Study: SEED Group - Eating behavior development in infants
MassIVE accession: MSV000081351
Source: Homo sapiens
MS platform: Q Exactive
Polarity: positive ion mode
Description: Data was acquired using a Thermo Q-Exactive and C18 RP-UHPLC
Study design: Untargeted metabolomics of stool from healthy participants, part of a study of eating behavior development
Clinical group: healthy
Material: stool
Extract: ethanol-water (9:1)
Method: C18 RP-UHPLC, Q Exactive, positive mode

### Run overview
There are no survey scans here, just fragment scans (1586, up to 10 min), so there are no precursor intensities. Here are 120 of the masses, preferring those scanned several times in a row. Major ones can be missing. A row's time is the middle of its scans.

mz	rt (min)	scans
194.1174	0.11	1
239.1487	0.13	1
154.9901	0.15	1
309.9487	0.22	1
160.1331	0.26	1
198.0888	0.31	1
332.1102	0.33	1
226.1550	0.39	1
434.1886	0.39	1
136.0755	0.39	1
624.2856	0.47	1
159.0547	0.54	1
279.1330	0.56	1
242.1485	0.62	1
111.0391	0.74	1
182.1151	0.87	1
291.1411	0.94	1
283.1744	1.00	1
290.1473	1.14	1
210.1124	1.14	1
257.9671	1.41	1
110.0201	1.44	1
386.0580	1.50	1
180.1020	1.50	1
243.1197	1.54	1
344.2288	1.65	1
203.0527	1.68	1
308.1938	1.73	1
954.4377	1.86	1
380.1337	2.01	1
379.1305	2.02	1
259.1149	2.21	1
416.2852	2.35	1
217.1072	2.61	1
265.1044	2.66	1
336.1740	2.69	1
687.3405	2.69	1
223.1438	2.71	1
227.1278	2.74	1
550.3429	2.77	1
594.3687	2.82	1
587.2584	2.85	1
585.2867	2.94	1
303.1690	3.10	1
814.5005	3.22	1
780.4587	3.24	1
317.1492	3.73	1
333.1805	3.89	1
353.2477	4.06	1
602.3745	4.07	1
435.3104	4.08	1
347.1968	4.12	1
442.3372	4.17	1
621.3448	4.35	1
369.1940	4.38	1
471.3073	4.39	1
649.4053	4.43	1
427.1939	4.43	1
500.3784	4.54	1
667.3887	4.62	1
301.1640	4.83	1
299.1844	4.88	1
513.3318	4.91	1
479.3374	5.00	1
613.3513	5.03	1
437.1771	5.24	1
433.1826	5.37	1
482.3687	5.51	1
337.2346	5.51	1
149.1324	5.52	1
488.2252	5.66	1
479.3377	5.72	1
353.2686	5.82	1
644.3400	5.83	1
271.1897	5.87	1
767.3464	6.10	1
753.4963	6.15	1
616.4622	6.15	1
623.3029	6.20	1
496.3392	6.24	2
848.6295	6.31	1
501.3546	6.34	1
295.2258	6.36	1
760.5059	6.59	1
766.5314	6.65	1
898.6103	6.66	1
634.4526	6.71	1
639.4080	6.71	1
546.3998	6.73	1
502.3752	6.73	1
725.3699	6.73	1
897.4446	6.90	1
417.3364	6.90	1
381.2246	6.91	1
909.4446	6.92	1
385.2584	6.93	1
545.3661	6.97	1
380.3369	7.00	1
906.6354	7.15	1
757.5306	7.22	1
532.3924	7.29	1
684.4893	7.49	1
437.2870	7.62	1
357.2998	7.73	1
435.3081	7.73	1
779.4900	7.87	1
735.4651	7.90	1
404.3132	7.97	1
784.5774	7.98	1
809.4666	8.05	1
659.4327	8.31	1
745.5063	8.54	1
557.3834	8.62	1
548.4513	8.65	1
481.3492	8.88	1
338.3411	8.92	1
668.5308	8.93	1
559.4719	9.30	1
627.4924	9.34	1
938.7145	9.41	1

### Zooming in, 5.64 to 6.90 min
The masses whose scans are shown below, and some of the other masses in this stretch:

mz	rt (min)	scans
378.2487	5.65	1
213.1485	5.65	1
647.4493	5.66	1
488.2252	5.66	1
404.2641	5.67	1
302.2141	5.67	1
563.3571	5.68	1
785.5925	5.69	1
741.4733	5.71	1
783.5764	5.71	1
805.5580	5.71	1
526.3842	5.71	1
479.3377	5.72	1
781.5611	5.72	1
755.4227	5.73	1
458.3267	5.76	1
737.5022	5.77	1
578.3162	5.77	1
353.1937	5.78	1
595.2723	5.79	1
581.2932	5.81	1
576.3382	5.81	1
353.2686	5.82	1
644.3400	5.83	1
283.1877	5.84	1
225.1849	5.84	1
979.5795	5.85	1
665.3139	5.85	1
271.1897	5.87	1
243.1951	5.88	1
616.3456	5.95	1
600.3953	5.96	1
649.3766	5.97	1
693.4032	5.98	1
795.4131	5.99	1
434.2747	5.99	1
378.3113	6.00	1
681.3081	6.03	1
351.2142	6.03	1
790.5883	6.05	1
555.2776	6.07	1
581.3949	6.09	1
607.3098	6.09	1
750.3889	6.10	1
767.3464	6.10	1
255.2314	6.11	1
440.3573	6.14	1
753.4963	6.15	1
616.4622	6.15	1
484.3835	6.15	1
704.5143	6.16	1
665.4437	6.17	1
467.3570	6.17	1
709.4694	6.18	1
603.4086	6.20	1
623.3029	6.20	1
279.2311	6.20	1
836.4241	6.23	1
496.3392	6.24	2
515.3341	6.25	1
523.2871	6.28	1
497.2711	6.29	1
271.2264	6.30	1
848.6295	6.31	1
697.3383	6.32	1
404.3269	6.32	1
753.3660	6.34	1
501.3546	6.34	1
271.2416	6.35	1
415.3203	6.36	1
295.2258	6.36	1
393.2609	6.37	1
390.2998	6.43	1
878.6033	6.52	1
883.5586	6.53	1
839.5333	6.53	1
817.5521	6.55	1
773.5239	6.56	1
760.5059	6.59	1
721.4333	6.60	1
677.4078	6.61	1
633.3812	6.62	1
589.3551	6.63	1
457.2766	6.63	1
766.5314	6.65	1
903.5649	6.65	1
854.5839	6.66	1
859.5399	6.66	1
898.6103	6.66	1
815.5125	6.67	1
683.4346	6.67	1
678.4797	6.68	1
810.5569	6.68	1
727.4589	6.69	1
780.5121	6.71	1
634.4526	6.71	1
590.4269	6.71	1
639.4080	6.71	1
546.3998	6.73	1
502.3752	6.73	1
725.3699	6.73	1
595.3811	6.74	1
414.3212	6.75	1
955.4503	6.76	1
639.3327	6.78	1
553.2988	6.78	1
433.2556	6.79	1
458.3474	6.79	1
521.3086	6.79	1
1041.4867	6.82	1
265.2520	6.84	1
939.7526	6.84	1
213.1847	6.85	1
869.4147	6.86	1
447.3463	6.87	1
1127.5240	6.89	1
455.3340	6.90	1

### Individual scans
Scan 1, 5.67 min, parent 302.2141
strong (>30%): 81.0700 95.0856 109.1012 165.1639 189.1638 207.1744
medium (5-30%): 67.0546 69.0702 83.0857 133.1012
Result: Tentative composition C16H32NO2S+.
Annotated peaks:
67.0546 = C5H7+
69.0702 = C5H9+
81.0700 = C6H9+
83.0857 = C6H11+
95.0856 = C7H11+
109.1012 = C8H13+
165.1639 = C12H21+
189.1638 = C14H21+
207.1744 = C14H23O+

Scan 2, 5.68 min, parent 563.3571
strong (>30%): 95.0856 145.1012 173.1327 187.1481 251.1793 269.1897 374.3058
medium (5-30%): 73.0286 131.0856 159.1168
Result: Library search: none. Tentative formulas, best first: C32H51O8+ 0.86. If C32H51O8+: peaks explained: 269.1897 C19H25O+, 251.1793 C19H23+, 187.1481 C14H19+, 173.1327 C13H17+, 159.1168 C12H15+, 145.1012 C11H13+, 131.0856 C10H11+, 95.0856 C7H11+, 73.0286 C3H5O2+.

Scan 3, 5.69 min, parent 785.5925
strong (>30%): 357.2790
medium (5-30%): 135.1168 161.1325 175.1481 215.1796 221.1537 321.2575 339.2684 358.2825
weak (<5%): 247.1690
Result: Ion formula C48H81O8+; adduct and structure open.
Annotated peaks:
135.1168 = C10H15+
161.1325 = C12H17+
175.1481 = C13H19+
215.1796 = C16H23+
221.1537 = C14H21O2+
247.1690 = C16H23O2+
321.2575 = C24H33+
339.2684 = C24H35O+
357.2790 = C24H37O2+

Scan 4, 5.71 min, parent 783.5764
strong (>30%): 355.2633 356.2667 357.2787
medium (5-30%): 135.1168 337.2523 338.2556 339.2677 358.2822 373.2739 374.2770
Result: Tentatively CC(CCC(=O)O)C1CCC2C3C(O)CC4CC(OC(=O)CCC(C)C5CCC6C7C(O)CC8CC(O)CCC8(C)C7CC(O)C56C)CCC4(C)C3CCC12C or a related isomer (C48H78O8, [M+H]+).
Annotated peaks:
135.1168 = C10H15+
337.2523 = C24H33O+
339.2677 = C24H35O+
355.2633 = C24H35O2+
357.2787 = C24H37O2+
373.2739 = C24H37O3+
Chance of each structure for C48H78O8 [M+H]+:
38% CC(CCC(=O)O)C1CCC2C3C(O)CC4CC(OC(=O)CCC(C)C5CCC6C7C(O)CC8CC(O)CCC8(C)C7CC(O)C56C)CCC4(C)C3CCC12C
10% CC(CCC(=O)OC1CCC2(C)C(C1)CC(O)C1C2CC(O)C2(C)C(C(C)CCC(=O)O)CCC12)C1CCC2C3CCC4CC(O)CCC4(C)C3CC(O)C12C
7% CC(CCC(=O)OC1CCC2(C)C(C1)CC(O)C1C2CC(O)C2(C)C(C(C)CCC(=O)O)CCC12)C1CCC2C3C(O)CC4CC(O)CCC4(C)C3CCC12C
45% not listed

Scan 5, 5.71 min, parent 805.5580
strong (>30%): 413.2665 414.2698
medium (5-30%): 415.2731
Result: Elutes with scan 4, and together they fit one molecule, C48H78O8, as [M+H]+ there and [M+Na]+ here. That would make the ion C48H78NaO8+.

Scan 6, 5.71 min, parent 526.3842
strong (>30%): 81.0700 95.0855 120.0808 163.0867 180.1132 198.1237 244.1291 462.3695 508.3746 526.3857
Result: Tentative composition C28H52N3O6+.
Annotated peaks:
81.0700 = C6H9+
95.0855 = C7H11+
120.0808 = C8H10N+
163.0867 = C9H11N2O+
180.1132 = C9H14N3O+
198.1237 = C9H16N3O2+
244.1291 = C10H18N3O4+
462.3695 = C27H48N3O3+
508.3746 = C28H50N3O5+
526.3857 = C28H52N3O6+ precursor

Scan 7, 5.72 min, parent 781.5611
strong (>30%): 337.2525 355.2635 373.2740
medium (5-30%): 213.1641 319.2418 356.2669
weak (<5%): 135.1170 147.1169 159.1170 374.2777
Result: Ion formula C48H77O8+; adduct and structure open.
Annotated peaks:
213.1641 = C16H21+
319.2418 = C24H31+
337.2525 = C24H33O+
355.2635 = C24H35O2+
373.2740 = C24H37O3+

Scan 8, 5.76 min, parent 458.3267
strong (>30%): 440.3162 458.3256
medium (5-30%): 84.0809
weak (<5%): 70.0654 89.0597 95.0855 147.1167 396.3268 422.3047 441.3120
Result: Ion formula C28H44NO4+; adduct and structure open.
Annotated peaks:
70.0654 = C4H8N+
84.0809 = C5H10N+
95.0855 = C7H11+
147.1167 = C11H15+
396.3268 = C27H42NO+
422.3047 = C28H40NO2+
440.3162 = C28H42NO3+
458.3256 = C28H44NO4+ precursor

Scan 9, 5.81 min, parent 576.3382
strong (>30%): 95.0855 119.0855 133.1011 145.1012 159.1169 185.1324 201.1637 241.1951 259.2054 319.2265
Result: Likely formula C28H46O11 ([M+NH4]+, ion C28H50NO11+).
Annotated peaks:
95.0855 = C7H11+
119.0855 = C9H11+
145.1012 = C11H13+
159.1169 = C12H15+
185.1324 = C14H17+
201.1637 = C15H21+
241.1951 = C18H25+
259.2054 = C18H27O+
319.2265 = C20H31O3+

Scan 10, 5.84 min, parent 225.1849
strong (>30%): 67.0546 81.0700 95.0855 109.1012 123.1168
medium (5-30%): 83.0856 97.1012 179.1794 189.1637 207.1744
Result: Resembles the [M+H-H2O]+ spectrum of FA 18:2;O (m/z 279.2319); the precursor differs by -C4H6. That gives C14H25O2+. Treat the relationship as a lead only.
Annotated peaks:
67.0546 = C5H7+
81.0700 = C6H9+
83.0856 = C6H11+
95.0855 = C7H11+
97.1012 = C7H13+
109.1012 = C8H13+
123.1168 = C9H15+
189.1637 = C14H21+
207.1744 = C14H23O+

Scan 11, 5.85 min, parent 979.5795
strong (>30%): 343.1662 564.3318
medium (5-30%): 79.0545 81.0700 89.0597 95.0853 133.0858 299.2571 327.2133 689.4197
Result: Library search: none. No confident formula. Low-mass fragments fit 95.0853 C7H11+, 89.0597 C4H9O2+, 81.0700 C6H9+, 79.0545 C6H7+.

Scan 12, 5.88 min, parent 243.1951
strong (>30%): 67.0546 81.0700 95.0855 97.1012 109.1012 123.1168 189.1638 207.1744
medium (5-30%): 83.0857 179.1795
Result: Likely formula C14H26O3 ([M+H]+, ion C14H27O3+). Class: Fatty Acyls.
Annotated peaks:
67.0546 = C5H7+
81.0700 = C6H9+
83.0857 = C6H11+
95.0855 = C7H11+
97.1012 = C7H13+
109.1012 = C8H13+
123.1168 = C9H15+
179.1795 = C13H23+
189.1638 = C14H21+
207.1744 = C14H23O+
Chance of each structure for C14H26O3 [M+H]+:
12% 13-keto myristic acid, CC(=O)CCCCCCCCCCCC(=O)O
88% not listed

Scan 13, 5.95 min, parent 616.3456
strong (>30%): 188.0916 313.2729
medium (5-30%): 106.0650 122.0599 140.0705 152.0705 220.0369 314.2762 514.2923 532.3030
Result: Likely formula C27H54NO12P ([M+H]+, ion C27H55NO12P+).
Annotated peaks:
106.0650 = C7H8N+
122.0599 = C7H8NO+
140.0705 = C7H10NO2+
152.0705 = C8H10NO2+
188.0916 = C8H14NO4+
220.0369 = C7H11NO5P+
313.2729 = C19H37O3+
514.2923 = C26H45NO7P+
532.3030 = C26H47NO8P+
Chance of each structure for C27H54NO12P [M+H]+:
24% CCCCCCCCCCCCCCCC(=O)OCC(O)COP(=O)(O)OCCNCC1(O)OCC(O)C(O)C1O
9% CCCCCCCCCCCCCCCC(=O)OC(CO)COP(=O)(O)OCCNCC1(O)OCC(O)C(O)C1O
67% not listed

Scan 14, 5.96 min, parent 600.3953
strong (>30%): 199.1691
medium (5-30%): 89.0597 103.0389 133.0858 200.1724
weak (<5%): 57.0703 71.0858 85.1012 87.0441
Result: [M+NH4]+ of C28H54O12, probably CCCCCCCCCC(=O)OCCOCCOCCOCCOCCOCCOCCOCCOCC(=O)O. Class: Carboxylic acids and derivatives.
Annotated peaks:
89.0597 = C4H9O2+
103.0389 = C4H7O3+ from *CCOCC(=O)O
199.1691 = C12H23O2+ from *CCOC(=O)CCCCCCCCC
Chance of each structure for C28H54O12 [M+NH4]+:
78% CCCCCCCCCC(=O)OCCOCCOCCOCCOCCOCCOCCOCCOCC(=O)O
22% not listed

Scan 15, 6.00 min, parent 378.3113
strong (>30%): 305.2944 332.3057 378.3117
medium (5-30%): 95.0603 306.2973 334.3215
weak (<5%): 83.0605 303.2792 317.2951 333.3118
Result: Ion formula C22H40N3O2+; adduct and structure open.
Annotated peaks:
83.0605 = C4H7N2+
95.0603 = C5H7N2+
303.2792 = C20H35N2+
305.2944 = C20H37N2+
317.2951 = C21H37N2+
332.3057 = C21H38N3+
334.3215 = C21H40N3+
378.3117 = C22H40N3O2+ precursor

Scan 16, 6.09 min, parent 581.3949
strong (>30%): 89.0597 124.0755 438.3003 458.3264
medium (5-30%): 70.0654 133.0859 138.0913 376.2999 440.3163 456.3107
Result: Tentative composition C35H53N2O5+.
Annotated peaks:
70.0654 = C4H8N+
124.0755 = C7H10NO+
138.0913 = C8H12NO+
376.2999 = C27H38N+
438.3003 = C28H40NO3+
440.3163 = C28H42NO3+
456.3107 = C28H42NO4+
458.3264 = C28H44NO4+

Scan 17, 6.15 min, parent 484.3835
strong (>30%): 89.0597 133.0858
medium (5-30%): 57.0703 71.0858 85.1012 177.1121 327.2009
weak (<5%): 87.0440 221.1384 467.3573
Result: Tentatively CCCCCCCCCCOCCOCCOCCOCCOCCOCCOCCO or a related isomer (C24H50O8, [M+NH4]+). Class: Organooxygen compounds.
Annotated peaks:
57.0703 = C4H9+
71.0858 = C5H11+
85.1012 = C6H13+
89.0597 = C4H9O2+
177.1121 = C8H17O4+
327.2009 = C14H31O8+

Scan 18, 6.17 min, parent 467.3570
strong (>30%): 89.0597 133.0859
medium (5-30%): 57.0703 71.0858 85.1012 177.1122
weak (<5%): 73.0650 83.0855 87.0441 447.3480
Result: Comes out with scan 17, and the two masses fit one molecule, C24H50O8, as [M+NH4]+ there and [M+H]+ here. So this ion is probably C24H51O8+.
Annotated peaks:
57.0703 = C4H9+
71.0858 = C5H11+
85.1012 = C6H13+
89.0597 = C4H9O2+
177.1122 = C8H17O4+
Chance of each structure for C24H50O8 [M+H]+:
47% CCCCCCCCCCOCCOCCOCCOCCOCCOCCOCCO
53% not listed

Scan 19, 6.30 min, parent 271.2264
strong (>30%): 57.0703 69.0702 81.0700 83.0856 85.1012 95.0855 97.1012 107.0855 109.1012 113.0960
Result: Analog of FA 18:1;O2; mass difference -44.0262, -C2H4O. So [M+H]+ of C16H30O3. The formula is firmer than the structure.
Annotated peaks:
57.0703 = C4H9+
69.0702 = C5H9+
81.0700 = C6H9+
83.0856 = C6H11+
85.1012 = C6H13+
95.0855 = C7H11+
97.1012 = C7H13+
107.0855 = C8H11+
109.1012 = C8H13+
113.0960 = C7H13O+

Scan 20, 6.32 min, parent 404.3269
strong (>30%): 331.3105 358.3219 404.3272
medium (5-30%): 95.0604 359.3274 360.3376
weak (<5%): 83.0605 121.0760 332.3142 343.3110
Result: Likely formula C24H41N3O2 ([M+H]+, ion C24H42N3O2+). Class: Carboxylic acids and derivatives.
Annotated peaks:
83.0605 = C4H7N2+
95.0604 = C5H7N2+
121.0760 = C7H9N2+
331.3105 = C22H39N2+
343.3110 = C23H39N2+
358.3219 = C23H40N3+
360.3376 = C23H42N3+
404.3272 = C24H42N3O2+ precursor
Chance of each structure for C24H41N3O2 [M+H]+:
20% CCCCCCCCC=CCCCCCCCC1NC(C(=O)O)Cc2[nH]cnc21 (in silico)
80% not listed

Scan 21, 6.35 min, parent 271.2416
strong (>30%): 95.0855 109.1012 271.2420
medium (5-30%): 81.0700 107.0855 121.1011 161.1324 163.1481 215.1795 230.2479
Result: Ion formula C20H31+; adduct and structure open.
Annotated peaks:
81.0700 = C6H9+
95.0855 = C7H11+
107.0855 = C8H11+
109.1012 = C8H13+
121.1011 = C9H13+
161.1324 = C12H17+
163.1481 = C12H19+
215.1795 = C16H23+
271.2420 = C20H31+ precursor

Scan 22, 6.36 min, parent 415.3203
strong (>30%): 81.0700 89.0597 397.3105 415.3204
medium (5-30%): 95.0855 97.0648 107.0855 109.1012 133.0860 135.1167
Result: Level 3: related to the [M+H-H2O]+ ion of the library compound, CCOC(=O)CCC(C)C1CCC2C3CCC4CC(O)CCC4(C)C3CC(O)C12C, with +C (+12.0000 Da). That gives C27H43O3+. Treat the relationship as a lead only.
Annotated peaks:
81.0700 = C6H9+
95.0855 = C7H11+
107.0855 = C8H11+
109.1012 = C8H13+
135.1167 = C10H15+
397.3105 = C27H41O2+
415.3204 = C27H43O3+ precursor

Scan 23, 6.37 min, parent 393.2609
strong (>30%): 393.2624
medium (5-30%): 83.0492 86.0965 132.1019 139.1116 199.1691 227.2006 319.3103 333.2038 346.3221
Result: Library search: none. No confident formula. Low-mass fragments fit 139.1116 C9H15O+, 132.1019 C6H14NO2+, 86.0965 C5H12N+, 83.0492 C5H7O+.

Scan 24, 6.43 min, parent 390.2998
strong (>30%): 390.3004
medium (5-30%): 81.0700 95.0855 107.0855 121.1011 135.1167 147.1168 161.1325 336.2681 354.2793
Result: Ion formula C24H40NO3+; adduct and structure open.
Annotated peaks:
81.0700 = C6H9+
95.0855 = C7H11+
107.0855 = C8H11+
121.1011 = C9H13+
135.1167 = C10H15+
147.1168 = C11H15+
161.1325 = C12H17+
336.2681 = C24H34N+
354.2793 = C24H36NO+
390.3004 = C24H40NO3+ precursor

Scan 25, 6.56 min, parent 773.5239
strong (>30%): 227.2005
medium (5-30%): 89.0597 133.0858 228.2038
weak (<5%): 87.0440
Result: Likely CCCCCCCCCCCC(=O)OCCOCCOCCOCCOCCOCCOCCOCCOCCOCCOCCOCCOCCO or a close isomer (C38H76O15, [M+H]+). Class: Fatty Acyls.
Annotated peaks:
89.0597 = C4H9O2+
227.2005 = C14H27O2+

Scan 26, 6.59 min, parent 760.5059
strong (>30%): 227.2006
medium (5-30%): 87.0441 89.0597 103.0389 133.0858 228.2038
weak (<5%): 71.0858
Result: Tentatively CCCCCCCCCCCC(=O)OCCOCCOCCOCCOCCOCCOCCOCCOCCOCCOCCOCC(=O)O or a related isomer (C36H70O15, [M+NH4]+).
Annotated peaks:
87.0441 = C4H7O2+
89.0597 = C4H9O2+
103.0389 = C4H7O3+
227.2006 = C14H27O2+

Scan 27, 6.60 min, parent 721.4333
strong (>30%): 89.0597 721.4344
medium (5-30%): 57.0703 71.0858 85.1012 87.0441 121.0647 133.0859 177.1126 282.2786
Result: Likely CCCCCCCCCCCC(=O)OCCOCCOCCOCCOCCOCCOCCOCCOCCOCCOCC(=O)O or a close isomer (C34H66O14, [M+Na]+).
Annotated peaks:
57.0703 = C4H9+
71.0858 = C5H11+
85.1012 = C6H13+
87.0441 = C4H7O2+
89.0597 = C4H9O2+
121.0647 = C8H9O+
177.1126 = C8H17O4+
721.4344 = C34H66NaO14+ precursor

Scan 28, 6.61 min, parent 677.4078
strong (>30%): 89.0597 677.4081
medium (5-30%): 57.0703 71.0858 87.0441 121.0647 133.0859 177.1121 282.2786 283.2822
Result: Tentatively CCCCCCCCCCCC(=O)OCCOCCOCCOCCOCCOCCOCCOCCOCCOCC(=O)O or a related isomer (C32H62O13, [M+Na]+). A better scan would help confirm this.
Annotated peaks:
57.0703 = C4H9+
71.0858 = C5H11+
87.0441 = C4H7O2+
89.0597 = C4H9O2+
121.0647 = C8H9O+
177.1121 = C8H17O4+
677.4081 = C32H62NaO13+ precursor

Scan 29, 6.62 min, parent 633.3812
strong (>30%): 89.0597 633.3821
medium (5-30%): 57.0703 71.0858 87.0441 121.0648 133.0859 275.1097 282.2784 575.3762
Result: Tentatively CCCCCCCCCCCC(=O)OCCOCCOCCOCCOCCOCCOCCOCCOCC(=O)O or a related isomer (C30H58O12, [M+Na]+). This ion alone may not settle the call.
Annotated peaks:
57.0703 = C4H9+
71.0858 = C5H11+
87.0441 = C4H7O2+
89.0597 = C4H9O2+
121.0648 = C8H9O+
275.1097 = C10H20NaO7+
633.3821 = C30H58NaO12+ precursor

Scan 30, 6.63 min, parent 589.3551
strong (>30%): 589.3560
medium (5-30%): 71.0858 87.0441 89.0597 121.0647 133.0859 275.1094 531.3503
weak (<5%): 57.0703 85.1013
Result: Likely formula C28H54O11 ([M+Na]+, ion C28H54NaO11+).
Annotated peaks:
57.0703 = C4H9+
71.0858 = C5H11+
85.1013 = C6H13+
87.0441 = C4H7O2+
89.0597 = C4H9O2+
121.0647 = C8H9O+
275.1094 = C10H20NaO7+
589.3560 = C28H54NaO11+ precursor
Chance of each structure for C28H54O11 [M+Na]+:
22% CCCCCCCCCCCC(=O)OCCOCCOCCOCCOCCOCCOCCOCC(=O)O
78% not listed

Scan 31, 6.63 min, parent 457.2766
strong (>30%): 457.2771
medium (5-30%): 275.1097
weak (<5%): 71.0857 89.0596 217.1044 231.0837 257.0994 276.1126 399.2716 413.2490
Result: Likely CCCCCCCCCCCC(=O)OCCOCCOCCOCCOCC(=O)O or a close isomer (C22H42O8, [M+Na]+).
Annotated peaks:
89.0596 = C4H9O2+
231.0837 = C8H16NaO6+
275.1097 = C10H20NaO7+
399.2716 = C20H40NaO6+
457.2771 = C22H42NaO8+ precursor

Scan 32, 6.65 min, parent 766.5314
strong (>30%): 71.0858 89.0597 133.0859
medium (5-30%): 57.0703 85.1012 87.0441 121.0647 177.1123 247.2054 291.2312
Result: Tentatively CCCCCCCCCc1ccc(OCCOCCOCCOCCOCCOCCOCCOCCOCCOCCOCCOCCO)cc1 or a related isomer (C39H72O13, [M+NH4]+).
Annotated peaks:
57.0703 = C4H9+
71.0858 = C5H11+
85.1012 = C6H13+
87.0441 = C4H7O2+
89.0597 = C4H9O2+
121.0647 = C8H9O+
177.1123 = C8H17O4+
247.2054 = C17H27O+
291.2312 = C19H31O2+
Chance of each structure for C39H72O13 [M+NH4]+:
33% CCCCCCCCCc1ccc(OCCOCCOCCOCCOCCOCCOCCOCCOCCOCCOCCOCCO)cc1
4% CCCCCCC(C)(C)c1ccc(OCCOCCOCCOCCOCCOCCOCCOCCOCCOCCOCCOCCO)cc1
63% not listed

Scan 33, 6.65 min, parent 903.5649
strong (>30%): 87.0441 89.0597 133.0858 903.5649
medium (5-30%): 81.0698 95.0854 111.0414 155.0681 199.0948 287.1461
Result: Tentatively CCCCCCCCCc1ccc(OCCOCCOCCOCCOCCOCCOCCOCCOCCOCCOCCOCCOCCOCCOCCO)cc1 or a related isomer (C45H84O16, [M+Na]+). This ion alone may not settle the call.
Annotated peaks:
81.0698 = C6H9+
87.0441 = C4H7O2+
89.0597 = C4H9O2+
95.0854 = C7H11+
111.0414 = C4H8NaO2+
155.0681 = C6H12NaO3+
199.0948 = C8H16NaO4+
287.1461 = C12H24NaO6+
903.5649 = C45H84NaO16+ precursor

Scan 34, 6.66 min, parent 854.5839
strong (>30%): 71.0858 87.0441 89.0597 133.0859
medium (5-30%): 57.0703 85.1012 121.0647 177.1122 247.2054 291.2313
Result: Tentatively CCCCCCCCCc1ccc(OCCOCCOCCOCCOCCOCCOCCOCCOCCOCCOCCOCCOCCOCCO)cc1 or a related isomer (C43H80O15, [M+NH4]+).
Annotated peaks:
57.0703 = C4H9+
71.0858 = C5H11+
85.1012 = C6H13+
87.0441 = C4H7O2+
89.0597 = C4H9O2+
121.0647 = C8H9O+
177.1122 = C8H17O4+
247.2054 = C17H27O+
291.2313 = C19H31O2+
Chance of each structure for C43H80O15 [M+NH4]+:
33% CCCCCCCCCc1ccc(OCCOCCOCCOCCOCCOCCOCCOCCOCCOCCOCCOCCOCCOCCO)cc1
6% CCC(C)CCC(CC)c1ccc(OCCOCCOCCOCCOCCOCCOCCOCCOCCOCCOCCOCCOCCOCCO)cc1
4% CCCCCCC(C)(C)c1ccc(OCCOCCOCCOCCOCCOCCOCCOCCOCCOCCOCCOCCOCCOCCO)cc1
57% not listed

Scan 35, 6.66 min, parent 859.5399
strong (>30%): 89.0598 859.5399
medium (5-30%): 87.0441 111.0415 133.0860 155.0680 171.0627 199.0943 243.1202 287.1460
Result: Appears at about the same time as scan 34, and the two masses fit one molecule, C43H80O15, as [M+NH4]+ there and [M+Na]+ here. So this ion is probably C43H80NaO15+.
Annotated peaks:
87.0441 = C4H7O2+
89.0598 = C4H9O2+
111.0415 = C4H8NaO2+
155.0680 = C6H12NaO3+
171.0627 = C6H12NaO4+
199.0943 = C8H16NaO4+
243.1202 = C10H20NaO5+
287.1460 = C12H24NaO6+
859.5399 = C43H80NaO15+ precursor
Chance of each structure for C43H80O15 [M+Na]+:
23% CCCCCCCCCc1ccc(OCCOCCOCCOCCOCCOCCOCCOCCOCCOCCOCCOCCOCCOCCO)cc1
77% not listed

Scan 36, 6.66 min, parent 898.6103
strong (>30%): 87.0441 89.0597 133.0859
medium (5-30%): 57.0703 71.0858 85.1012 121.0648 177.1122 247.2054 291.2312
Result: Appears at about the same time as scan 33, and the two masses fit one molecule, C45H84O16, as [M+Na]+ there and [M+NH4]+ here. Tentatively CCCCCCCCCc1ccc(OCCOCCOCCOCCOCCOCCOCCOCCOCCOCCOCCOCCOCCOCCOCCO)cc1 or a related isomer (C45H84O16, [M+NH4]+).
Annotated peaks:
57.0703 = C4H9+
71.0858 = C5H11+
85.1012 = C6H13+
87.0441 = C4H7O2+
89.0597 = C4H9O2+
121.0648 = C8H9O+
177.1122 = C8H17O4+
247.2054 = C17H27O+
291.2312 = C19H31O2+
Chance of each structure for C45H84O16 [M+NH4]+:
39% CCCCCCCCCc1ccc(OCCOCCOCCOCCOCCOCCOCCOCCOCCOCCOCCOCCOCCOCCOCCO)cc1
4% CCC(C)CCC(CC)c1ccc(OCCOCCOCCOCCOCCOCCOCCOCCOCCOCCOCCOCCOCCOCCOCCO)cc1
57% not listed

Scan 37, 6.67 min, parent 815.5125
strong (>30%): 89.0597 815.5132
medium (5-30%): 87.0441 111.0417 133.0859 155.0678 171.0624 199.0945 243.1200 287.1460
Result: Tentatively CCCCCCCCCc1ccc(OCCOCCOCCOCCOCCOCCOCCOCCOCCOCCOCCOCCOCCO)cc1 or a related isomer (C41H76O14, [M+Na]+).
Annotated peaks:
87.0441 = C4H7O2+
89.0597 = C4H9O2+
111.0417 = C4H8NaO2+
155.0678 = C6H12NaO3+
171.0624 = C6H12NaO4+
199.0945 = C8H16NaO4+
243.1200 = C10H20NaO5+
287.1460 = C12H24NaO6+
815.5132 = C41H76NaO14+ precursor
Chance of each structure for C41H76O14 [M+Na]+:
32% CCCCCCCCCc1ccc(OCCOCCOCCOCCOCCOCCOCCOCCOCCOCCOCCOCCOCCO)cc1
10% CCCCCCC(C)(C)c1ccc(OCCOCCOCCOCCOCCOCCOCCOCCOCCOCCOCCOCCOCCO)cc1
58% not listed

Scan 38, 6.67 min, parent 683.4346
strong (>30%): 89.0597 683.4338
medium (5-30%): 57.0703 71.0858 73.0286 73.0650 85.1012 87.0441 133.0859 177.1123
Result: Likely formula C35H64O11 ([M+Na]+, ion C35H64NaO11+).
Annotated peaks:
57.0703 = C4H9+
71.0858 = C5H11+
73.0286 = C3H5O2+
73.0650 = C4H9O+
85.1012 = C6H13+
87.0441 = C4H7O2+
89.0597 = C4H9O2+
177.1123 = C8H17O4+
683.4338 = C35H64NaO11+ precursor
Chance of each structure for C35H64O11 [M+Na]+:
13% CCCCCCC(C)(C)c1ccc(OCCOCCOCCOCCOCCOCCOCCOCCOCCOCCO)cc1
8% CCCCCCCCCc1ccc(OCCOCCOCCOCCOCCOCCOCCOCCOCCOCCO)cc1
79% not listed

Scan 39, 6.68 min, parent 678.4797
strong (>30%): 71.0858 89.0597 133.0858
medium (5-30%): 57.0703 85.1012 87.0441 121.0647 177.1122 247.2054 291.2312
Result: Elutes with scan 38, and the two masses fit one molecule, C35H64O11, as [M+Na]+ there and [M+NH4]+ here. Tentatively CCCCCCCCCc1ccc(OCCOCCOCCOCCOCCOCCOCCOCCOCCOCCO)cc1 or a related isomer (C35H64O11, [M+NH4]+).
Annotated peaks:
57.0703 = C4H9+
71.0858 = C5H11+
85.1012 = C6H13+
87.0441 = C4H7O2+
89.0597 = C4H9O2+
121.0647 = C8H9O+
177.1122 = C8H17O4+
247.2054 = C17H27O+
291.2312 = C19H31O2+
Chance of each structure for C35H64O11 [M+NH4]+:
18% CCCCCCCCCc1ccc(OCCOCCOCCOCCOCCOCCOCCOCCOCCOCCO)cc1
14% CCCCCCC(C)(C)c1ccc(OCCOCCOCCOCCOCCOCCOCCOCCOCCOCCO)cc1
6% CC(C)CC(C)CC(C)c1ccc(OCCOCCOCCOCCOCCOCCOCCOCCOCCOCCO)cc1
62% not listed

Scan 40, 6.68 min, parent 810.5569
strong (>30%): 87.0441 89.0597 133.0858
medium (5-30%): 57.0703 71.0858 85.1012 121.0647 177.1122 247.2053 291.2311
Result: Appears at about the same time as scan 37, and together they fit one molecule, C41H76O14, as [M+Na]+ there and [M+NH4]+ here. Tentatively CCCCCCCCCc1ccc(OCCOCCOCCOCCOCCOCCOCCOCCOCCOCCOCCOCCOCCO)cc1 or a related isomer (C41H76O14, [M+NH4]+).
Annotated peaks:
57.0703 = C4H9+
71.0858 = C5H11+
85.1012 = C6H13+
87.0441 = C4H7O2+
89.0597 = C4H9O2+
121.0647 = C8H9O+
177.1122 = C8H17O4+
247.2053 = C17H27O+
291.2311 = C19H31O2+
Chance of each structure for C41H76O14 [M+NH4]+:
23% CCCCCCCCCc1ccc(OCCOCCOCCOCCOCCOCCOCCOCCOCCOCCOCCOCCOCCO)cc1
5% CCCCCCC(C)(C)c1ccc(OCCOCCOCCOCCOCCOCCOCCOCCOCCOCCOCCOCCOCCO)cc1
5% CCC(C)CCC(CC)c1ccc(OCCOCCOCCOCCOCCOCCOCCOCCOCCOCCOCCOCCOCCO)cc1
3% CCCCCC(C)(CC)c1ccc(OCCOCCOCCOCCOCCOCCOCCOCCOCCOCCOCCOCCOCCO)cc1
64% not listed

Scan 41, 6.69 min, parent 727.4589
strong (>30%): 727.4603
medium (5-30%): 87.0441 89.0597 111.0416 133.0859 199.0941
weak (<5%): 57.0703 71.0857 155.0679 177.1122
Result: Likely formula C37H68O12 ([M+Na]+, ion C37H68NaO12+).
Annotated peaks:
57.0703 = C4H9+
71.0857 = C5H11+
87.0441 = C4H7O2+
89.0597 = C4H9O2+
111.0416 = C4H8NaO2+
155.0679 = C6H12NaO3+
177.1122 = C8H17O4+
199.0941 = C8H16NaO4+
727.4603 = C37H68NaO12+ precursor
Chance of each structure for C37H68O12 [M+Na]+:
14% CCCCCCC(C)(C)c1ccc(OCCOCCOCCOCCOCCOCCOCCOCCOCCOCCOCCO)cc1
6% CCCCCCCCCc1ccc(OCCOCCOCCOCCOCCOCCOCCOCCOCCOCCOCCO)cc1
80% not listed

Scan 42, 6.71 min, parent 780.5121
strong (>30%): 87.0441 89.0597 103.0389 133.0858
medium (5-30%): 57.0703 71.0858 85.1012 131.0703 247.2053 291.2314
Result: Tentatively CCCCCCCCCc1ccc(OCCOCCOCCOCCOCCOCCOCCOCCOCCOCCOCCOCC(=O)O)cc1 or a related isomer (C39H70O14, [M+NH4]+). Class: Phenol ethers.
Annotated peaks:
57.0703 = C4H9+
71.0858 = C5H11+
85.1012 = C6H13+
87.0441 = C4H7O2+
89.0597 = C4H9O2+
103.0389 = C4H7O3+
131.0703 = C6H11O3+
247.2053 = C17H27O+
291.2314 = C19H31O2+
Chance of each structure for C39H70O14 [M+NH4]+:
43% CCCCCCCCCc1ccc(OCCOCCOCCOCCOCCOCCOCCOCCOCCOCCOCCOCC(=O)O)cc1
6% CCC(C)CCC(CC)c1ccc(OCCOCCOCCOCCOCCOCCOCCOCCOCCOCCOCCOCC(=O)O)cc1
51% not listed

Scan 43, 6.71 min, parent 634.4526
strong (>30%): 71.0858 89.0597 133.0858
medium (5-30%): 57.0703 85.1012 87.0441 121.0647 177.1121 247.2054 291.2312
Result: Putatively Nonoxynol-9 (C33H60O10, [M+NH4]+): CCCCCCCCCc1ccc(OCCOCCOCCOCCOCCOCCOCCOCCOCCO)cc1.
Annotated peaks:
57.0703 = C4H9+ from *CCCC
71.0858 = C5H11+ from *CCCCC
85.1012 = C6H13+ from *CCCCCC
87.0441 = C4H7O2+
89.0597 = C4H9O2+ from *CCOCCO
121.0647 = C8H9O+
177.1121 = C8H17O4+ from *CCOCCOCCOCCO
247.2054 = C17H27O+ from *CCOc1ccc(CCCCCCCCC)cc1
291.2312 = C19H31O2+ from *CCOCCOc1ccc(CCCCCCCCC)cc1

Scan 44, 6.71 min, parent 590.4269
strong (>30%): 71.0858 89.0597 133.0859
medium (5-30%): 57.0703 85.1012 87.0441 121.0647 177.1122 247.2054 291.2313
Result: Tentatively CCCCCCCCCc1ccc(OCCOCCOCCOCCOCCOCCOCCOCCO)cc1 or a related isomer (C31H56O9, [M+NH4]+).
Annotated peaks:
57.0703 = C4H9+
71.0858 = C5H11+
85.1012 = C6H13+
87.0441 = C4H7O2+
121.0647 = C8H9O+
247.2054 = C17H27O+
291.2313 = C19H31O2+
Chance of each structure for C31H56O9 [M+NH4]+:
30% CCCCCCCCCc1ccc(OCCOCCOCCOCCOCCOCCOCCOCCO)cc1
20% CCCCCCC(C)(C)c1ccc(OCCOCCOCCOCCOCCOCCOCCOCCO)cc1
50% not listed

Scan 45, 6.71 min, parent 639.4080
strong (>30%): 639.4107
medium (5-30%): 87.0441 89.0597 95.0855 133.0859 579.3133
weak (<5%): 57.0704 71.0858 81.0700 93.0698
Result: Comes out with scan 43, and together they fit one molecule, C33H60O10, as [M+NH4]+ there and [M+Na]+ here. Going by this scan only: Tentative composition C35H59O10+. A better scan would help confirm this.
Annotated peaks:
57.0704 = C4H9+
71.0858 = C5H11+
81.0700 = C6H9+
87.0441 = C4H7O2+
93.0698 = C7H9+
95.0855 = C7H11+
639.4107 = C35H59O10+ precursor

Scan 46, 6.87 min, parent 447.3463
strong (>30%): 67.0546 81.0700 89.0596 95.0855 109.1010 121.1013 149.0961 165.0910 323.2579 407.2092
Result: Tentative composition C28H47O4+. A better scan would help confirm this.
Annotated peaks:
67.0546 = C5H7+
81.0700 = C6H9+
95.0855 = C7H11+
109.1010 = C8H13+
121.1013 = C9H13+
149.0961 = C10H13O+
165.0910 = C10H13O2+
323.2579 = C20H35O3+

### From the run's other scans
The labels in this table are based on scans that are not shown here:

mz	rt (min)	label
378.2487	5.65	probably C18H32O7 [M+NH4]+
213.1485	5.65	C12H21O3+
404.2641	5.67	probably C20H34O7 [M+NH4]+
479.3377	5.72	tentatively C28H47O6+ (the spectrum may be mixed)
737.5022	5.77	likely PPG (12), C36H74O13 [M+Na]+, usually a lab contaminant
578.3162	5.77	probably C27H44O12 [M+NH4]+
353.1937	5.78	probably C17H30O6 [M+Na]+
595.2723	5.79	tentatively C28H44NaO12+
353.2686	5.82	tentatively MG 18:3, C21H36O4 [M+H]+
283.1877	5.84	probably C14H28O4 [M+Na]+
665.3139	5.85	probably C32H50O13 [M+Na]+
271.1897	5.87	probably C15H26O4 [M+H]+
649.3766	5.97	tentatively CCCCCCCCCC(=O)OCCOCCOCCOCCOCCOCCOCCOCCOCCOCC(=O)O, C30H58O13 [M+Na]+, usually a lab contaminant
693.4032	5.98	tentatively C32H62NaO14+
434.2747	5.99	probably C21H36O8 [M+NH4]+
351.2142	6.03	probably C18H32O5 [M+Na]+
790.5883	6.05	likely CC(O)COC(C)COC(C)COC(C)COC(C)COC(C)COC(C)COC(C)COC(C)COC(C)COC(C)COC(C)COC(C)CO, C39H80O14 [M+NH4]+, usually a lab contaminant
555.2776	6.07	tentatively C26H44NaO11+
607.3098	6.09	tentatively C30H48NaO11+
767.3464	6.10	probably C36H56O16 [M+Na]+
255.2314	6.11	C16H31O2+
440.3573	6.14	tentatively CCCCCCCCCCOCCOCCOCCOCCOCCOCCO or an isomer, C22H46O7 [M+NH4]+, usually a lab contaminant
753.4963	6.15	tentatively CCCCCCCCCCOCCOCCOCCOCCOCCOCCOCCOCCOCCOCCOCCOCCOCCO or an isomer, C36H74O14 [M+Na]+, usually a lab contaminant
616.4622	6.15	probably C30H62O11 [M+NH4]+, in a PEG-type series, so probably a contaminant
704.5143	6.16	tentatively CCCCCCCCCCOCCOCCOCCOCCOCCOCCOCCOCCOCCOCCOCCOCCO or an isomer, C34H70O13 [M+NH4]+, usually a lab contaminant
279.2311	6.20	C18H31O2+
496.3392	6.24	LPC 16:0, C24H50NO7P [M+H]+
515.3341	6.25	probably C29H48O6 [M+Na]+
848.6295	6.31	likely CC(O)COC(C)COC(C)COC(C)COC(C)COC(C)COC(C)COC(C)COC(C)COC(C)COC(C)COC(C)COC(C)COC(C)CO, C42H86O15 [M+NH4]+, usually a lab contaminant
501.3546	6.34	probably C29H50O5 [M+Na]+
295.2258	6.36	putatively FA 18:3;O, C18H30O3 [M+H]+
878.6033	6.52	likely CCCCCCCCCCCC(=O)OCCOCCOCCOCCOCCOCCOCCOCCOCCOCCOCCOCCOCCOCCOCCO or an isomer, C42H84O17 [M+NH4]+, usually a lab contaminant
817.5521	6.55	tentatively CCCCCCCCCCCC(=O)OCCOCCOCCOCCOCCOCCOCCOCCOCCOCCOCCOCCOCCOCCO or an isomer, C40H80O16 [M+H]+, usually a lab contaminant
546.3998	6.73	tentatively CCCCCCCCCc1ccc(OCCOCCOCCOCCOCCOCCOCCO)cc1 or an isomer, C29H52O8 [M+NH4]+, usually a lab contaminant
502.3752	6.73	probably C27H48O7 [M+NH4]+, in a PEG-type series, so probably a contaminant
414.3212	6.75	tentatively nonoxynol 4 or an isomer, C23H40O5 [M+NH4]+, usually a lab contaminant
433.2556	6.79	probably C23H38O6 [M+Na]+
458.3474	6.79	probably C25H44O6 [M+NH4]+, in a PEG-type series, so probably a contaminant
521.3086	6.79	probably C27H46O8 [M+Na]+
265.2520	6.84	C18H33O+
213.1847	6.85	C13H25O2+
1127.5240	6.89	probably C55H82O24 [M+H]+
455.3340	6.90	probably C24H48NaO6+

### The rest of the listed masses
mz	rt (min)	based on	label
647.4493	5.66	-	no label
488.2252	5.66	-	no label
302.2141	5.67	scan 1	tentatively C16H32NO2S+
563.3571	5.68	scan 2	no label
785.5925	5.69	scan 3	C48H81O8+
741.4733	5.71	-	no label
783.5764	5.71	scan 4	tentatively CC(CCC(=O)O)C1CCC2C3C(O)CC4CC(OC(=O)CCC(C)C5CCC6C7C(O)CC8CC(O)CCC8(C)C7CC(O)C56C)CCC4(C)C3CCC12C or an isomer, C48H78O8 [M+H]+
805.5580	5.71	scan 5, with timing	probably [M+Na]+ of the molecule that gives 783.5764 (C48H78O8)
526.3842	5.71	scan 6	tentatively C28H52N3O6+
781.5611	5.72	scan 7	C48H77O8+
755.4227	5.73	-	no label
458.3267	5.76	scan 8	C28H44NO4+
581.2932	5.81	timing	probably [M+Na]+ of the molecule that gives 576.3382 (C28H46O11)
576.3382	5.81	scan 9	probably C28H46O11 [M+NH4]+
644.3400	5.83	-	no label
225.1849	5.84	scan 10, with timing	probably [M+H-H2O]+ of the molecule that gives 243.1951 (C14H26O3)
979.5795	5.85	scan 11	no label
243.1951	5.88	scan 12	probably C14H26O3 [M+H]+
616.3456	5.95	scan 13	probably C27H54NO12P [M+H]+
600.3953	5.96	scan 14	likely CCCCCCCCCC(=O)OCCOCCOCCOCCOCCOCCOCCOCCOCC(=O)O, C28H54O12 [M+NH4]+, usually a lab contaminant
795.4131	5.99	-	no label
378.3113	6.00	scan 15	C22H40N3O2+
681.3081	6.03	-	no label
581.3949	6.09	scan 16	tentatively C35H53N2O5+
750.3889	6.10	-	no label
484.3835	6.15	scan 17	tentatively CCCCCCCCCCOCCOCCOCCOCCOCCOCCOCCO or an isomer, C24H50O8 [M+NH4]+, usually a lab contaminant
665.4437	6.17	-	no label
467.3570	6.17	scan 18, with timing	probably [M+H]+ of the molecule that gives 484.3835 (tentatively CCCCCCCCCCOCCOCCOCCOCCOCCOCCOCCO or an isomer), usually a lab contaminant
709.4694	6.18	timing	probably [M+Na]+ of the molecule that gives 704.5143 (C34H70O13), usually a lab contaminant
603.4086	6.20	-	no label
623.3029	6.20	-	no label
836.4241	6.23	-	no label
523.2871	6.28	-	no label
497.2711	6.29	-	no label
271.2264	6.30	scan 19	probably C16H30O3 [M+H]+
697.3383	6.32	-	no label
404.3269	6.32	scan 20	probably C24H41N3O2 [M+H]+
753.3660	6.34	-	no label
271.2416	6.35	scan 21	C20H31+
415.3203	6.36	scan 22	C27H43O3+
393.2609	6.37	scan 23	no label
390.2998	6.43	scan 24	C24H40NO3+
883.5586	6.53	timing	probably [M+Na]+ of the molecule that gives 878.6033 (C42H84O17), usually a lab contaminant
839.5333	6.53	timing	probably [M+Na]+ of the molecule that gives 817.5521 (C40H80O16), usually a lab contaminant
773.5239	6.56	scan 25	likely CCCCCCCCCCCC(=O)OCCOCCOCCOCCOCCOCCOCCOCCOCCOCCOCCOCCOCCO or an isomer, C38H76O15 [M+H]+, usually a lab contaminant
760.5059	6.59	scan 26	tentatively CCCCCCCCCCCC(=O)OCCOCCOCCOCCOCCOCCOCCOCCOCCOCCOCCOCC(=O)O or an isomer, C36H70O15 [M+NH4]+, usually a lab contaminant
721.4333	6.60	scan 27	likely CCCCCCCCCCCC(=O)OCCOCCOCCOCCOCCOCCOCCOCCOCCOCCOCC(=O)O or an isomer, C34H66O14 [M+Na]+, usually a lab contaminant
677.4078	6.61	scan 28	tentatively CCCCCCCCCCCC(=O)OCCOCCOCCOCCOCCOCCOCCOCCOCCOCC(=O)O or an isomer, C32H62O13 [M+Na]+, usually a lab contaminant
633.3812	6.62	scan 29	tentatively CCCCCCCCCCCC(=O)OCCOCCOCCOCCOCCOCCOCCOCCOCC(=O)O or an isomer, C30H58O12 [M+Na]+, usually a lab contaminant
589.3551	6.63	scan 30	probably C28H54O11 [M+Na]+
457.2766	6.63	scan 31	likely CCCCCCCCCCCC(=O)OCCOCCOCCOCCOCC(=O)O or an isomer, C22H42O8 [M+Na]+, usually a lab contaminant
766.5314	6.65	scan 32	tentatively CCCCCCCCCc1ccc(OCCOCCOCCOCCOCCOCCOCCOCCOCCOCCOCCOCCO)cc1 or an isomer, C39H72O13 [M+NH4]+, usually a lab contaminant
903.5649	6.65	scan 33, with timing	probably [M+Na]+ of the molecule that gives 898.6103 (C45H84O16), usually a lab contaminant
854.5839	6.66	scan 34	tentatively CCCCCCCCCc1ccc(OCCOCCOCCOCCOCCOCCOCCOCCOCCOCCOCCOCCOCCOCCO)cc1 or an isomer, C43H80O15 [M+NH4]+, usually a lab contaminant
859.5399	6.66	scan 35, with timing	probably [M+Na]+ of the molecule that gives 854.5839 (C43H80O15), usually a lab contaminant
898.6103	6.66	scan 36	tentatively CCCCCCCCCc1ccc(OCCOCCOCCOCCOCCOCCOCCOCCOCCOCCOCCOCCOCCOCCOCCO)cc1 or an isomer, C45H84O16 [M+NH4]+, usually a lab contaminant
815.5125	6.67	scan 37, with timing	probably [M+Na]+ of the molecule that gives 810.5569 (C41H76O14), usually a lab contaminant
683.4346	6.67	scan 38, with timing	probably [M+Na]+ of the molecule that gives 678.4797 (C35H64O11), usually a lab contaminant
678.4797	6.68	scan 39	tentatively CCCCCCCCCc1ccc(OCCOCCOCCOCCOCCOCCOCCOCCOCCOCCO)cc1 or an isomer, C35H64O11 [M+NH4]+, usually a lab contaminant
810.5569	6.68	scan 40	tentatively CCCCCCCCCc1ccc(OCCOCCOCCOCCOCCOCCOCCOCCOCCOCCOCCOCCOCCO)cc1 or an isomer, C41H76O14 [M+NH4]+, usually a lab contaminant
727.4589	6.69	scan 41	probably C37H68O12 [M+Na]+, in a PEG-type series, so probably a contaminant
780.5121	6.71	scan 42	tentatively CCCCCCCCCc1ccc(OCCOCCOCCOCCOCCOCCOCCOCCOCCOCCOCCOCC(=O)O)cc1 or an isomer, C39H70O14 [M+NH4]+, usually a lab contaminant
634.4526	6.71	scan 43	putatively Nonoxynol-9, C33H60O10 [M+NH4]+, usually a lab contaminant
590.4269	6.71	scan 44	tentatively CCCCCCCCCc1ccc(OCCOCCOCCOCCOCCOCCOCCOCCO)cc1 or an isomer, C31H56O9 [M+NH4]+, usually a lab contaminant
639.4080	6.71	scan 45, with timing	tentatively C35H59O10+, though it may just be [M+Na]+ of the molecule that gives 634.4526 (putatively Nonoxynol-9), usually a lab contaminant
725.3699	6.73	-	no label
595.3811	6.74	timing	probably [M+Na]+ of the molecule that gives 590.4269 (tentatively CCCCCCCCCc1ccc(OCCOCCOCCOCCOCCOCCOCCOCCO)cc1 or an isomer), usually a lab contaminant
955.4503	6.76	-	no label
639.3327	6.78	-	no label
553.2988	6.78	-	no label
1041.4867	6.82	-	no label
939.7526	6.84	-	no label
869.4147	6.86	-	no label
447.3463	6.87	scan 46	tentatively C28H47O4+

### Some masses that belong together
- At 5.71 min, 2 masses probably come from one molecule, tentatively CC(CCC(=O)O)C1CCC2C3C(O)CC4CC(OC(=O)CCC(C)C5CCC6C7C(O)CC8CC(O)CCC8(C)C7CC(O)C56C)CCC4(C)C3CCC12C or an isomer (C48H78O8): 783.5764 [M+H]+ and 805.5580 [M+Na]+.
- At 5.81 min, 2 masses probably come from one molecule, C28H46O11: 576.3382 [M+NH4]+ and 581.2932 [M+Na]+.
- At 5.88 min, 2 masses probably come from one molecule, C14H26O3: 243.1951 [M+H]+ and 225.1849 [M+H-H2O]+.
- At 6.15 min, 2 masses probably come from one molecule, tentatively CCCCCCCCCCOCCOCCOCCOCCOCCOCCOCCO or an isomer (C24H50O8), usually a lab contaminant: 484.3835 [M+NH4]+ and 467.3570 [M+H]+.
- At 6.16 min, 2 masses probably come from one molecule, tentatively CCCCCCCCCCOCCOCCOCCOCCOCCOCCOCCOCCOCCOCCOCCOCCO or an isomer (C34H70O13), usually a lab contaminant: 704.5143 [M+NH4]+ and 709.4694 [M+Na]+.
- At 6.52 min, 2 masses probably come from one molecule, likely CCCCCCCCCCCC(=O)OCCOCCOCCOCCOCCOCCOCCOCCOCCOCCOCCOCCOCCOCCOCCO or an isomer (C42H84O17), usually a lab contaminant: 878.6033 [M+NH4]+ and 883.5586 [M+Na]+.
- At 6.55 min, 2 masses probably come from one molecule, tentatively CCCCCCCCCCCC(=O)OCCOCCOCCOCCOCCOCCOCCOCCOCCOCCOCCOCCOCCOCCO or an isomer (C40H80O16), usually a lab contaminant: 817.5521 [M+H]+ and 839.5333 [M+Na]+.
- At 6.66 min, 2 masses probably come from one molecule, tentatively CCCCCCCCCc1ccc(OCCOCCOCCOCCOCCOCCOCCOCCOCCOCCOCCOCCOCCOCCO)cc1 or an isomer (C43H80O15), usually a lab contaminant: 854.5839 [M+NH4]+ and 859.5399 [M+Na]+.
- At 6.66 min, 2 masses probably come from one molecule, tentatively CCCCCCCCCc1ccc(OCCOCCOCCOCCOCCOCCOCCOCCOCCOCCOCCOCCOCCOCCOCCO)cc1 or an isomer (C45H84O16), usually a lab contaminant: 898.6103 [M+NH4]+ and 903.5649 [M+Na]+.
- At 6.68 min, 2 masses probably come from one molecule, tentatively CCCCCCCCCc1ccc(OCCOCCOCCOCCOCCOCCOCCOCCOCCOCCO)cc1 or an isomer (C35H64O11), usually a lab contaminant: 678.4797 [M+NH4]+ and 683.4346 [M+Na]+.
- At 6.68 min, 2 masses probably come from one molecule, tentatively CCCCCCCCCc1ccc(OCCOCCOCCOCCOCCOCCOCCOCCOCCOCCOCCOCCOCCO)cc1 or an isomer (C41H76O14), usually a lab contaminant: 810.5569 [M+NH4]+ and 815.5125 [M+Na]+.
- At 6.71 min, 2 masses probably come from one molecule, tentatively CCCCCCCCCc1ccc(OCCOCCOCCOCCOCCOCCOCCOCCO)cc1 or an isomer (C31H56O9), usually a lab contaminant: 590.4269 [M+NH4]+ and 595.3811 [M+Na]+.